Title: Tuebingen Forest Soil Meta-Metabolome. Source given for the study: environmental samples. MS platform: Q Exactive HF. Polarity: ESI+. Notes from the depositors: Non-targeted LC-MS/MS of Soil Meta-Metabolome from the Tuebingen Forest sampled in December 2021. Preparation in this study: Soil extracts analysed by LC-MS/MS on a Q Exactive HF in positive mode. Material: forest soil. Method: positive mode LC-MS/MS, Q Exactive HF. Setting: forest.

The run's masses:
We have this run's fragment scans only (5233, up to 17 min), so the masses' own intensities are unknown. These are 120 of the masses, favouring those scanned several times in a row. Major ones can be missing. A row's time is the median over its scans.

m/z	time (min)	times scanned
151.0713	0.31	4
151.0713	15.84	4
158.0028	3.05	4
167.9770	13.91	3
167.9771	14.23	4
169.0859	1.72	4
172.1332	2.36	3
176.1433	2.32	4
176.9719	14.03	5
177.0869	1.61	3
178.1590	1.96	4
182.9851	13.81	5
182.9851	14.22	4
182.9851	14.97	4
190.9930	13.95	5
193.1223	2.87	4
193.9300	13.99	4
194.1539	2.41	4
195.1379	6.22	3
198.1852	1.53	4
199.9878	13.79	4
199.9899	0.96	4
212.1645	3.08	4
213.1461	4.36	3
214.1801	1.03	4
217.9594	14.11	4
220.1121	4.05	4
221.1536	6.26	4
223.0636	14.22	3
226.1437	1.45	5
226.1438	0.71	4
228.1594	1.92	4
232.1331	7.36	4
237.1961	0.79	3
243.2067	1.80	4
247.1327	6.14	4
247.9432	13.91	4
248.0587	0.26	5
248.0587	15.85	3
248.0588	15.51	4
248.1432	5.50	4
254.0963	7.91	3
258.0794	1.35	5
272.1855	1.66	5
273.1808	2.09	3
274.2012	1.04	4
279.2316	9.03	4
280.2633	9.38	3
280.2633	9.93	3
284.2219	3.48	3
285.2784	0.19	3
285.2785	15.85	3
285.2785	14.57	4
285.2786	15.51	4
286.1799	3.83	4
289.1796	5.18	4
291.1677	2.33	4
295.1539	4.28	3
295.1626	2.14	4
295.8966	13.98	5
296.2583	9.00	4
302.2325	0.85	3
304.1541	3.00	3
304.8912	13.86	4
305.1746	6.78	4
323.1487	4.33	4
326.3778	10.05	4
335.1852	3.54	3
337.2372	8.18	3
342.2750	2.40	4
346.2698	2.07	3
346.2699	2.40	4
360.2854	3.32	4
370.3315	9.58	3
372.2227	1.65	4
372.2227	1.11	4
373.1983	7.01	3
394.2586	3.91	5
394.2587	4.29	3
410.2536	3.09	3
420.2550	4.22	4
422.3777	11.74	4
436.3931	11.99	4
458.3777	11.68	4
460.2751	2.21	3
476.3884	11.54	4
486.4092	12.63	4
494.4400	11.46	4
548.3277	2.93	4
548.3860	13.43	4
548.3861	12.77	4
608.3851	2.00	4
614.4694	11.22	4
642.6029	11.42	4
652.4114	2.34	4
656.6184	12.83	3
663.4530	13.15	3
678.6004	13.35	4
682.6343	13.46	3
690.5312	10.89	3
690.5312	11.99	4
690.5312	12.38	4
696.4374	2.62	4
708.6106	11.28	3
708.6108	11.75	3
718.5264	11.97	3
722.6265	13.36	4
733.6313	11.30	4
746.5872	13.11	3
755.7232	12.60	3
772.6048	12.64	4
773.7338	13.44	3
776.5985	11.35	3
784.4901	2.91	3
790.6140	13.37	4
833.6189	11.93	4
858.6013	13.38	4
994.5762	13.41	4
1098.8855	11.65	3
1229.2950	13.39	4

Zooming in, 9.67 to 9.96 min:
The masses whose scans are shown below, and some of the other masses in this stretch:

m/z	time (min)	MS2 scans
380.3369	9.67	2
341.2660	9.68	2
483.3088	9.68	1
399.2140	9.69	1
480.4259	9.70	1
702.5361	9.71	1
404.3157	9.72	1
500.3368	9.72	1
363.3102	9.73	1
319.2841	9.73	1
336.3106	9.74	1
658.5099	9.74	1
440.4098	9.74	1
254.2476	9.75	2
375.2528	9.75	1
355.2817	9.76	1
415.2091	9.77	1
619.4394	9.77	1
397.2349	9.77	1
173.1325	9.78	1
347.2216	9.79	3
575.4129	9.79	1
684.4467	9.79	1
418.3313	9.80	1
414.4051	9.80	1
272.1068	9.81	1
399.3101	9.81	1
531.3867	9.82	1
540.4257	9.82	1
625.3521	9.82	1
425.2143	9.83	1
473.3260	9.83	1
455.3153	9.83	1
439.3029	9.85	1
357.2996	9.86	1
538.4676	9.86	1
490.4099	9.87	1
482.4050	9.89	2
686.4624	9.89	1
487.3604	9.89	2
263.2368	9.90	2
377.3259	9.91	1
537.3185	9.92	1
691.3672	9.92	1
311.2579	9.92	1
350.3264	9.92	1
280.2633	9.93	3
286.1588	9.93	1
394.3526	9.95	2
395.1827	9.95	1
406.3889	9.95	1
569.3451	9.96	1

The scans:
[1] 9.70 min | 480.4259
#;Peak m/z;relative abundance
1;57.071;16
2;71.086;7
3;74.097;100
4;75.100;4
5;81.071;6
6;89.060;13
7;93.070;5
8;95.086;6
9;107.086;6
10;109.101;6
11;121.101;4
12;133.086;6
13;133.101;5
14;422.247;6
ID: Ion formula probably C26H58NO6+. Likely class: Organooxygen compounds. This scan alone may not settle the call.
Fragment ions:
  57.071 C4H9+
  71.086 C5H11+
  81.071 C6H9+
  93.070 C7H9+
  95.086 C7H11+
  107.086 C8H11+
  109.101 C8H13+

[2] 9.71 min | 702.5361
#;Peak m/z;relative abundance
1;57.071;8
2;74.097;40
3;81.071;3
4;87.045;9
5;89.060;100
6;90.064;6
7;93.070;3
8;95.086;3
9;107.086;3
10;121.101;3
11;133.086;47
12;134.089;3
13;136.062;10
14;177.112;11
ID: Ion formula probably C35H76NO12+.
Fragment ions:
  57.071 C4H9+
  87.045 C4H7O2+
  89.060 C4H9O2+
  177.112 C8H17O4+

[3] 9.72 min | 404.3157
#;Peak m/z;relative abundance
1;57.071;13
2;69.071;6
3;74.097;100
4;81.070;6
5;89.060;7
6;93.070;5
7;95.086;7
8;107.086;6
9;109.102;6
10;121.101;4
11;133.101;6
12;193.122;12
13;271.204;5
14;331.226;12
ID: The ion is C25H42NO3+.
Fragment ions:
  57.071 C4H9+
  69.071 C5H9+
  81.070 C6H9+
  93.070 C7H9+
  95.086 C7H11+
  107.086 C8H11+
  109.102 C8H13+
  193.122 C12H17O2+
  331.226 C21H31O3+ (loss of C4H11N)

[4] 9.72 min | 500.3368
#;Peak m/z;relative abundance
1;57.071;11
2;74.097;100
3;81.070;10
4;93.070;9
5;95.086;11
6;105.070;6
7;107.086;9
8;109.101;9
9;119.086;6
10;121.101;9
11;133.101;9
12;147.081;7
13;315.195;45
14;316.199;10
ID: Ion formula probably C30H46NO5+.
Fragment ions:
  57.071 C4H9+
  81.070 C6H9+
  93.070 C7H9+
  95.086 C7H11+
  105.070 C8H9+
  107.086 C8H11+
  109.101 C8H13+
  119.086 C9H11+
  147.081 C10H11O+
  315.195 C20H27O3+

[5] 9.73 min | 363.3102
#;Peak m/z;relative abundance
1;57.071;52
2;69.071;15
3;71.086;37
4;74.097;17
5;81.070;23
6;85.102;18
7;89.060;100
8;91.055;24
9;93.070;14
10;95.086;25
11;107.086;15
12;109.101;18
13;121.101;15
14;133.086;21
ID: Tentatively 3,6,9,12-Tetraoxatetracosan-1-ol, CCCCCCCCCCCCOCCOCCOCCOCCO or a related isomer (C20H42O5, [M+H]+). This scan alone may not settle the call.
Fragment ions:
  57.071 C4H9+
  69.071 C5H9+
  71.086 C5H11+
  81.070 C6H9+
  85.102 C6H13+
  91.055 C7H7+
  93.070 C7H9+
  95.086 C7H11+
  107.086 C8H11+
  109.101 C8H13+

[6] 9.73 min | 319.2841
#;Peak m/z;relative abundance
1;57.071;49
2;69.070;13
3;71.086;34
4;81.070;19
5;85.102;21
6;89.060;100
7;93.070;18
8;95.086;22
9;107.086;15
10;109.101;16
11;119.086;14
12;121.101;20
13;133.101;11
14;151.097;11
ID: [M+H]+ of C18H38O4; probably Triethylene Glycol Monododecyl Ether, CCCCCCCCCCCCOCCOCCOCCO or a near isomer. Likely class: Organooxygen compounds.
Fragment ions:
  57.071 C4H9+
  69.070 C5H9+
  71.086 C5H11+
  81.070 C6H9+
  85.102 C6H13+
  93.070 C7H9+
  95.086 C7H11+
  107.086 C8H11+
  109.101 C8H13+
  119.086 C9H11+
  151.097 C6H15O4+

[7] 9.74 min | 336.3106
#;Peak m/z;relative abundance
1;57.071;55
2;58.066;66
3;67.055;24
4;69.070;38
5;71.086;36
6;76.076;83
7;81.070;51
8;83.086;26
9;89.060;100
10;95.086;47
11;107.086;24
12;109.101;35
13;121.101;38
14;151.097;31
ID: Elutes with scan 6, and together they fit one molecule, C18H38O4, as [M+H]+ there and [M+NH4]+ here. The ion is then C18H42NO4+.
Fragment ions:
  57.071 C4H9+
  67.055 C5H7+
  69.070 C5H9+
  71.086 C5H11+
  81.070 C6H9+
  83.086 C6H11+
  95.086 C7H11+
  107.086 C8H11+
  109.101 C8H13+
  151.097 C6H15O4+

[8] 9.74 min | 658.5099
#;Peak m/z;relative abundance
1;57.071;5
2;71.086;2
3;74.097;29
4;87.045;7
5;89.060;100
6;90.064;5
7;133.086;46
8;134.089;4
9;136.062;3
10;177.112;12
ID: The ion is C33H72NO11+. Likely class: Organooxygen compounds.
Fragment ions:
  57.071 C4H9+
  87.045 C4H7O2+
  89.060 C4H9O2+
  177.112 C8H17O4+

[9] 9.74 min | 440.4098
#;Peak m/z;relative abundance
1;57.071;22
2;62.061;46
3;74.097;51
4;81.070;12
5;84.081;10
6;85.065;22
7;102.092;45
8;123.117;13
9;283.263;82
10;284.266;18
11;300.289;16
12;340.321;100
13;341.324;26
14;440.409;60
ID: Ion C27H54NO3+, likely [M+H]+ of C27H53NO3; structure open.
Fragment ions:
  57.071 C4H9+
  62.061 C2H8NO+
  74.097 C4H12N+
  81.070 C6H9+
  84.081 C5H10N+
  85.065 C5H9O+
  102.092 C5H12NO+
  123.117 C9H15+
  283.263 C18H35O2+
  300.289 C18H38NO2+
  340.321 C21H42NO2+
  440.409 C27H54NO3+ (precursor)
Candidates for C27H53NO3 [M+H]+, with the chance of each:
  CCCCCCCCCCCCCCCC(=O)OCCN1C(C)(C)CC(O)CC1(C)C (in silico): 20%
  other: 80%

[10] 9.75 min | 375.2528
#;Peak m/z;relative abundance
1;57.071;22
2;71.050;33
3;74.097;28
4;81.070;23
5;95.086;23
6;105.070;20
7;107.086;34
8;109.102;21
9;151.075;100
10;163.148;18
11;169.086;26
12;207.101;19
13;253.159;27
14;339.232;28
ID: Ion C23H35O4+, likely [M+H]+ of C23H34O4; structure open.
Fragment ions:
  57.071 C4H9+
  71.050 C4H7O+
  81.070 C6H9+
  95.086 C7H11+
  105.070 C8H9+
  107.086 C8H11+
  109.102 C8H13+
  151.075 C9H11O2+
  163.148 C12H19+
  169.086 C9H13O3+
  339.232 C23H31O2+ (loss of 2 H2O)

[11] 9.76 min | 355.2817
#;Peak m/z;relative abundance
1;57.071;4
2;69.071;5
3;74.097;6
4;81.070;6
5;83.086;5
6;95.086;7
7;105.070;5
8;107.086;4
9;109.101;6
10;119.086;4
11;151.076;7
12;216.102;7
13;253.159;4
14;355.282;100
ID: Ion C19H40NaO4+, likely [M+Na]+ of C19H40O4; structure open. Another ion of the same compound would help confirm this.
Fragment ions:
  57.071 C4H9+
  69.071 C5H9+
  81.070 C6H9+
  83.086 C6H11+
  95.086 C7H11+
  105.070 C8H9+
  107.086 C8H11+
  109.101 C8H13+
  119.086 C9H11+
  355.282 C19H40NaO4+ (precursor)

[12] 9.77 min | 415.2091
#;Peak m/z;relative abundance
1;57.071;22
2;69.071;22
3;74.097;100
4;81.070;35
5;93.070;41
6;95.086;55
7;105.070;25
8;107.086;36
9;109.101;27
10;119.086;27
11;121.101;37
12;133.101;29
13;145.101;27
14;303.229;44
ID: Ion C22H32NaO6+, likely [M+Na]+ of C22H32O6; structure open.
Fragment ions:
  57.071 C4H9+
  69.071 C5H9+
  81.070 C6H9+
  93.070 C7H9+
  95.086 C7H11+
  105.070 C8H9+
  107.086 C8H11+
  109.101 C8H13+
  119.086 C9H11+

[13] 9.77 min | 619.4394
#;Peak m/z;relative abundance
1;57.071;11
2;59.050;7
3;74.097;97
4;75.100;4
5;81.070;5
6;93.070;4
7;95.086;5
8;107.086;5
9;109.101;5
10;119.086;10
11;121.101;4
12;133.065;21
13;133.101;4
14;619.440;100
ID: Ion formula probably C31H64NaO10+. Another ion of the same compound would help confirm this.

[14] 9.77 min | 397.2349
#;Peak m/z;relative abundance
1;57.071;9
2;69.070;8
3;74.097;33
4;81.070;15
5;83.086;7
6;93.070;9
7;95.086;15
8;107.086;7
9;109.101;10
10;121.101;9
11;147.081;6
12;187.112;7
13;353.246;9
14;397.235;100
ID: Elutes with scan 10, and the two masses fit one molecule, C23H34O4, as [M+H]+ there and [M+Na]+ here. The ion is then C23H34NaO4+.
Fragment ions:
  57.071 C4H9+
  69.070 C5H9+
  81.070 C6H9+
  83.086 C6H11+
  93.070 C7H9+
  95.086 C7H11+
  107.086 C8H11+
  109.101 C8H13+
  147.081 C10H11O+
  187.112 C13H15O+
  353.246 C22H34NaO2+ (loss of CO2)
  397.235 C23H34NaO4+ (precursor)

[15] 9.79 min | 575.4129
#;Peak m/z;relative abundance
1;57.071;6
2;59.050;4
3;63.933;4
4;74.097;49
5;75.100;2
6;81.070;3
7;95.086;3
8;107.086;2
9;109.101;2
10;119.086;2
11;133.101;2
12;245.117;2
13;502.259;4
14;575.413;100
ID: Ion formula probably C29H60NaO9+. Another ion of the same compound would help confirm this.

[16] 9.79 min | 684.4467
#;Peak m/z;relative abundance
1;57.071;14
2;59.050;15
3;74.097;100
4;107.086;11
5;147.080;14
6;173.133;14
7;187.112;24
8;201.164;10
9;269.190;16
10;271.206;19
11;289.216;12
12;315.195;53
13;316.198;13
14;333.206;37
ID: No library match. Ranked ion formulas (unconfirmed): C40H62NO8+ 0.70. If right, neutral C40H61NO8, [M+H]+. If C40H62NO8+: assigned product ions: 333.206 C20H29O4+, 315.195 C20H27O3+, 289.216 C19H29O2+, 271.206 C19H27O+, 269.190 C19H25O+, 201.164 C15H21+, 187.112 C13H15O+, 173.133 C13H17+, 147.080 C10H11O+, 107.086 C8H11+, 74.097 C4H12N+, 59.050 C3H7O+, 57.071 C4H9+.

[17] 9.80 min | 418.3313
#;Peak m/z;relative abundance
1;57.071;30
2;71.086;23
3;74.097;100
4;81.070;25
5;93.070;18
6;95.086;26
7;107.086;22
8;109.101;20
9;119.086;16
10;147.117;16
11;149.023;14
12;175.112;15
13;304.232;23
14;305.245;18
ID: The ion is C26H44NO3+.
Fragment ions:
  57.071 C4H9+
  71.086 C5H11+
  81.070 C6H9+
  93.070 C7H9+
  95.086 C7H11+
  107.086 C8H11+
  109.101 C8H13+
  119.086 C9H11+
  149.023 C8H5O3+
  175.112 C12H15O+

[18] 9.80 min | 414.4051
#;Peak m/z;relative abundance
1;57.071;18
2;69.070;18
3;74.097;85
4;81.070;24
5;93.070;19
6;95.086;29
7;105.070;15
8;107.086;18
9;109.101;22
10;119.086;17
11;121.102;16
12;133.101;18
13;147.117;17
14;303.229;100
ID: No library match. No formula scored well. By mass alone: 119.086 C9H11+, 109.101 C8H13+, 107.086 C8H11+, 105.070 C8H9+, 95.086 C7H11+, 93.070 C7H9+, 81.070 C6H9+, 74.097 C4H12N+, 69.070 C5H9+.

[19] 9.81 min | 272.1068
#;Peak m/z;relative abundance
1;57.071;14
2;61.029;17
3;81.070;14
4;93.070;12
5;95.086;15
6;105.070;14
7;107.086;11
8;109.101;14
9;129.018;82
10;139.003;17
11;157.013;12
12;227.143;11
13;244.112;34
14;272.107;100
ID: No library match. No formula scored well. Neutral losses: CO to 244.112. By mass alone: 109.101 C8H13+, 107.086 C8H11+, 105.070 C8H9+, 95.086 C7H11+, 93.070 C7H9+, 81.070 C6H9+.

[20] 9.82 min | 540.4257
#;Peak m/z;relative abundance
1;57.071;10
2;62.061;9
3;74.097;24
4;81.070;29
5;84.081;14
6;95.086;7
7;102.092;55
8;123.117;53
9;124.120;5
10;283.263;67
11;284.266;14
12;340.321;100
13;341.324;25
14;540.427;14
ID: Ion C31H58NO6+, likely [M+H]+ of C31H57NO6; structure open. Likely class: Fatty Acyls.
Fragment ions:
  57.071 C4H9+
  62.061 C2H8NO+
  74.097 C4H12N+
  81.070 C6H9+
  84.081 C5H10N+
  95.086 C7H11+
  102.092 C5H12NO+
  123.117 C9H15+
  283.263 C18H35O2+
  340.321 C21H42NO2+
  540.427 C31H58NO6+ (precursor)
Candidates for C31H57NO6 [M+H]+, with the chance of each:
  CCCCCCCCCCCCCCCC(=O)OCCN1C(C)(C)CC(OC(=O)CCC(=O)O)CC1(C)C (in silico): 23%
  other: 77%

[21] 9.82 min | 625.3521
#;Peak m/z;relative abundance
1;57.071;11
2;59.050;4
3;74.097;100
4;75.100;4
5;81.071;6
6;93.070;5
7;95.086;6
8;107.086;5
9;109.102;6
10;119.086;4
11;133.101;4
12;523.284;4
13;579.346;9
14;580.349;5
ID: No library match. Ranked ion formulas (unconfirmed): C32H53N2O8S+ 0.09. By mass alone: 109.102 C8H13+, 107.086 C8H11+, 95.086 C7H11+, 93.070 C7H9+, 74.097 C4H12N+.

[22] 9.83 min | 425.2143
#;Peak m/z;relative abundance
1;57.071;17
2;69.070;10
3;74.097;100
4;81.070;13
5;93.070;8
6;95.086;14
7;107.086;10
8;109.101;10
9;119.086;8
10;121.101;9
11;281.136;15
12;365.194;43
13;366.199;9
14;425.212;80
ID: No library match. No formula scored well. Neutral losses: C2H4O2 to 365.194. By mass alone: 119.086 C9H11+, 109.101 C8H13+, 107.086 C8H11+, 95.086 C7H11+, 93.070 C7H9+, 81.070 C6H9+, 74.097 C4H12N+, 69.070 C5H9+.

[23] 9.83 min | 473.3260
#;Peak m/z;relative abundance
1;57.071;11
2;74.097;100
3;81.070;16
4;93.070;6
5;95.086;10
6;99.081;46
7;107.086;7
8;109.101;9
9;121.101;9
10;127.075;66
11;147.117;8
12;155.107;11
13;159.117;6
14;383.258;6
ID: Ion formula probably C29H45O5+.
Fragment ions:
  57.071 C4H9+
  81.070 C6H9+
  93.070 C7H9+
  95.086 C7H11+
  99.081 C6H11O+
  107.086 C8H11+
  109.101 C8H13+
  127.075 C7H11O2+
  155.107 C9H15O2+
  383.258 C25H35O3+ (loss of C4H10O2)

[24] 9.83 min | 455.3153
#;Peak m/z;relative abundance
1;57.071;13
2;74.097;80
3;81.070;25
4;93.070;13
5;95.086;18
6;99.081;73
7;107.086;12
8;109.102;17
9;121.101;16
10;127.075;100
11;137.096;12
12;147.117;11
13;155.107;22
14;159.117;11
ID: Ion C29H43O4+, likely [M+H]+ of C29H42O4; structure open.
Fragment ions:
  57.071 C4H9+
  81.070 C6H9+
  93.070 C7H9+
  95.086 C7H11+
  99.081 C6H11O+
  107.086 C8H11+
  109.102 C8H13+
  127.075 C7H11O2+
  137.096 C9H13O+
  155.107 C9H15O2+

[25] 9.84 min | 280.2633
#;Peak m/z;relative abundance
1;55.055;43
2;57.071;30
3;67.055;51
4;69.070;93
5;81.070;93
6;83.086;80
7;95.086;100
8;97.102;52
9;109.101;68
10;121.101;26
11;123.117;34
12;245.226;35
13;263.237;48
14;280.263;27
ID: Tentatively the lipid FA 18:2 amide (C18H33NO, [M+H]+).
Fragment ions:
  55.055 C4H7+
  57.071 C4H9+
  67.055 C5H7+
  69.070 C5H9+
  81.070 C6H9+
  83.086 C6H11+
  95.086 C7H11+
  97.102 C7H13+
  109.101 C8H13+
  123.117 C9H15+
  245.226 C18H29+ (loss of H2O + NH3)
  263.237 C18H31O+ (loss of NH3)
  280.263 C18H34NO+ (precursor)

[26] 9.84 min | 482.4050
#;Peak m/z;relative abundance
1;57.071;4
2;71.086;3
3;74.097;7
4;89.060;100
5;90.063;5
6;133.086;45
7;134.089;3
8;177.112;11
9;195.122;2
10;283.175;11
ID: Ion C25H56NO7+, likely [M+NH4]+ of C25H52O7; structure open. Likely class: Organooxygen compounds.
Fragment ions:
  283.175 C12H27O7+
Candidates for C25H52O7 [M+NH4]+, with the chance of each:
  CCCCCCCCCCCCCOCCOCCOCCOCCOCCOCCO: 21%
  CCCCCCCCCCCC(C)OCCOCCOCCOCCOCCOCCO (in silico): 12%
  CC(C)CCCCCCCCCCOCCOCCOCCOCCOCCOCCO: 3%
  other: 64%

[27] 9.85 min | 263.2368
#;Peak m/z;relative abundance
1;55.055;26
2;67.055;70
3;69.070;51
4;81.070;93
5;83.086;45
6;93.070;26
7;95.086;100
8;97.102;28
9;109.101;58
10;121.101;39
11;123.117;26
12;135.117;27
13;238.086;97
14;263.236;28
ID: Comes out with scan 25, and the two masses fit one molecule, C18H33NO, as [M+H]+ there and [M+H-NH3]+ here. So this ion is probably C18H31O+.
Fragment ions:
  55.055 C4H7+
  67.055 C5H7+
  69.070 C5H9+
  81.070 C6H9+
  83.086 C6H11+
  93.070 C7H9+
  95.086 C7H11+
  97.102 C7H13+
  109.101 C8H13+
  123.117 C9H15+
  135.117 C10H15+
  263.236 C18H31O+ (precursor)

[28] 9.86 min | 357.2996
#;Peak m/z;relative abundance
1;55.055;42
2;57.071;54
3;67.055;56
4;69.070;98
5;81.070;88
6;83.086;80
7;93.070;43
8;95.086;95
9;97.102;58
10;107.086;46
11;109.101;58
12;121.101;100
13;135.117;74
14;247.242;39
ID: Lipid MG 18:1 (C21H40O4, [M+H]+); chains and positions are not fixed.
Fragment ions:
  55.055 C4H7+
  57.071 C4H9+
  67.055 C5H7+
  69.070 C5H9+
  81.070 C6H9+
  83.086 C6H11+
  93.070 C7H9+
  95.086 C7H11+
  97.102 C7H13+
  107.086 C8H11+
  109.101 C8H13+
  135.117 C10H15+
  247.242 C18H31+

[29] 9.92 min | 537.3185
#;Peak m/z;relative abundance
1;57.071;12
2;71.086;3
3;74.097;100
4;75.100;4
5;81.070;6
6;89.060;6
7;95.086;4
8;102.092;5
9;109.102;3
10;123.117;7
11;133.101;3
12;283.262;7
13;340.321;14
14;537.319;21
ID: The ion is C31H46NaO6+. Another ion of the same compound would help confirm this. Much of the strong signal is not assigned to this ion.

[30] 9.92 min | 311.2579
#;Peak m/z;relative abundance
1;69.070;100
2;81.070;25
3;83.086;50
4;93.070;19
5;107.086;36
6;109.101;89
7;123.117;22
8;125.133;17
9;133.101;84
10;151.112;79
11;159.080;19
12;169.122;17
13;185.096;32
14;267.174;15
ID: The ion is C19H35O3+.
Fragment ions:
  69.070 C5H9+
  81.070 C6H9+
  83.086 C6H11+
  93.070 C7H9+
  107.086 C8H11+
  109.101 C8H13+
  123.117 C9H15+
  125.133 C9H17+
  151.112 C10H15O+
  169.122 C10H17O2+

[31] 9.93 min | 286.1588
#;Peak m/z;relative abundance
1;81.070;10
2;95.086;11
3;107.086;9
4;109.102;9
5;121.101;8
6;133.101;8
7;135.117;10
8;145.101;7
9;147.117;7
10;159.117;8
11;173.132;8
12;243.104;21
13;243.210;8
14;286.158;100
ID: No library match. Ranked ion formulas (unconfirmed): C21H20N+ 0.88. If C21H20N+: fragment formulas: 109.102 C8H13+, 107.086 C8H11+, 95.086 C7H11+, 81.070 C6H9+.

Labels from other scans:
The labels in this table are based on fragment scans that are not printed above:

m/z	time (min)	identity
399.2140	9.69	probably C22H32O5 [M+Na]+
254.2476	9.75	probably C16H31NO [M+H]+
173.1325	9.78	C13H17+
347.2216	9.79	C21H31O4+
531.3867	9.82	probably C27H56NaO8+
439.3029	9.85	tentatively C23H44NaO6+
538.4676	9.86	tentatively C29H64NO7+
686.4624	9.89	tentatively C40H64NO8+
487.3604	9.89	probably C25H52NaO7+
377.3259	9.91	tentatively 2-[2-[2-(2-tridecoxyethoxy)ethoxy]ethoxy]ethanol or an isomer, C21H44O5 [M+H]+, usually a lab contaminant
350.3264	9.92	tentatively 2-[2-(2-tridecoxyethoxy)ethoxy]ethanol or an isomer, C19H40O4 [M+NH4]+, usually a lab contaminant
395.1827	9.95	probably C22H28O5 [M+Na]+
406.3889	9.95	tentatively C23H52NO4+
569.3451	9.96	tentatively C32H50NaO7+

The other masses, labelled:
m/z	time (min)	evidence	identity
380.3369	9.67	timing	probably [M+NH4]+ of the molecule that gives 363.3102 (tentatively 3,6,9,12-Tetraoxatetracosan-1-ol or an isomer), usually a lab contaminant
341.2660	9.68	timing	probably [M+Na]+ of the molecule that gives 319.2841 (likely Triethylene Glycol Monododecyl Ether or an isomer), usually a lab contaminant
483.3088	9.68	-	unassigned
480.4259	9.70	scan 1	tentatively C26H58NO6+
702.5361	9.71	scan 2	tentatively C35H76NO12+
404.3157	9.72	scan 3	C25H42NO3+
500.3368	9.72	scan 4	tentatively C30H46NO5+
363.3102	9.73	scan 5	tentatively 3,6,9,12-Tetraoxatetracosan-1-ol or an isomer, C20H42O5 [M+H]+, usually a lab contaminant
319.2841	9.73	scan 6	likely Triethylene Glycol Monododecyl Ether or an isomer, C18H38O4 [M+H]+, usually a lab contaminant
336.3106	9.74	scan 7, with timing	probably [M+NH4]+ of the molecule that gives 319.2841 (likely Triethylene Glycol Monododecyl Ether or an isomer), usually a lab contaminant
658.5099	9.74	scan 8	C33H72NO11+
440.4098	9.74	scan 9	probably C27H53NO3 [M+H]+
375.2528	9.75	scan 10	probably C23H34O4 [M+H]+
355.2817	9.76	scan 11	probably C19H40O4 [M+Na]+
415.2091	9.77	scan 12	probably C22H32O6 [M+Na]+
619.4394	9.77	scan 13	tentatively C31H64NaO10+
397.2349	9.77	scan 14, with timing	probably [M+Na]+ of the molecule that gives 375.2528 (C23H34O4)
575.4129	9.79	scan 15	tentatively C29H60NaO9+
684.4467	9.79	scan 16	unassigned
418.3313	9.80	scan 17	C26H44NO3+
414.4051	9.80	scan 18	unassigned
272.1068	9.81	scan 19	unassigned
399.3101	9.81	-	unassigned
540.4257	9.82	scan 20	probably C31H57NO6 [M+H]+
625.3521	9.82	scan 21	unassigned
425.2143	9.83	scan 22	unassigned
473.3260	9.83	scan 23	tentatively C29H45O5+
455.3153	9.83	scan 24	probably C29H42O4 [M+H]+
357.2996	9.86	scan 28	MG 18:1, C21H40O4 [M+H]+
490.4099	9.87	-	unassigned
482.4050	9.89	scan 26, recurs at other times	probably C25H52O7 [M+NH4]+ (perhaps background, or a peak's tail)
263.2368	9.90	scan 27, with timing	probably [M+H-NH3]+ of the molecule that gives 280.2633 (tentatively FA 18:2 amide)
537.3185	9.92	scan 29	probably C31H46NaO6+ (the spectrum may be mixed)
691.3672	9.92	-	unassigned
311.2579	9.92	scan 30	C19H35O3+
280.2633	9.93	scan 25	tentatively FA 18:2 amide, C18H33NO [M+H]+
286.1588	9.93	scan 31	unassigned
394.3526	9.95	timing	probably [M+NH4]+ of the molecule that gives 377.3259 (C21H44O5), usually a lab contaminant

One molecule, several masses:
- At 9.73 min, 2 masses probably come from one molecule, tentatively 3,6,9,12-Tetraoxatetracosan-1-ol or an isomer (C20H42O5), usually a lab contaminant: 363.3102 [M+H]+ and 380.3369 [M+NH4]+.
- At 9.73 min, 3 masses probably come from one molecule, likely Triethylene Glycol Monododecyl Ether or an isomer (C18H38O4), usually a lab contaminant: 319.2841 [M+H]+, 341.2660 [M+Na]+ and 336.3106 [M+NH4]+.
- At 9.75 min, 2 masses probably come from one molecule, C23H34O4: 375.2528 [M+H]+ and 397.2349 [M+Na]+.
- At 9.91 min, 2 masses probably come from one molecule, tentatively 2-[2-[2-(2-tridecoxyethoxy)ethoxy]ethoxy]ethanol or an isomer (C21H44O5), usually a lab contaminant: 377.3259 [M+H]+ and 394.3526 [M+NH4]+.
- At 9.93 min, 2 masses probably come from one molecule, tentatively FA 18:2 amide (C18H33NO): 280.2633 [M+H]+ and 263.2368 [M+H-NH3]+.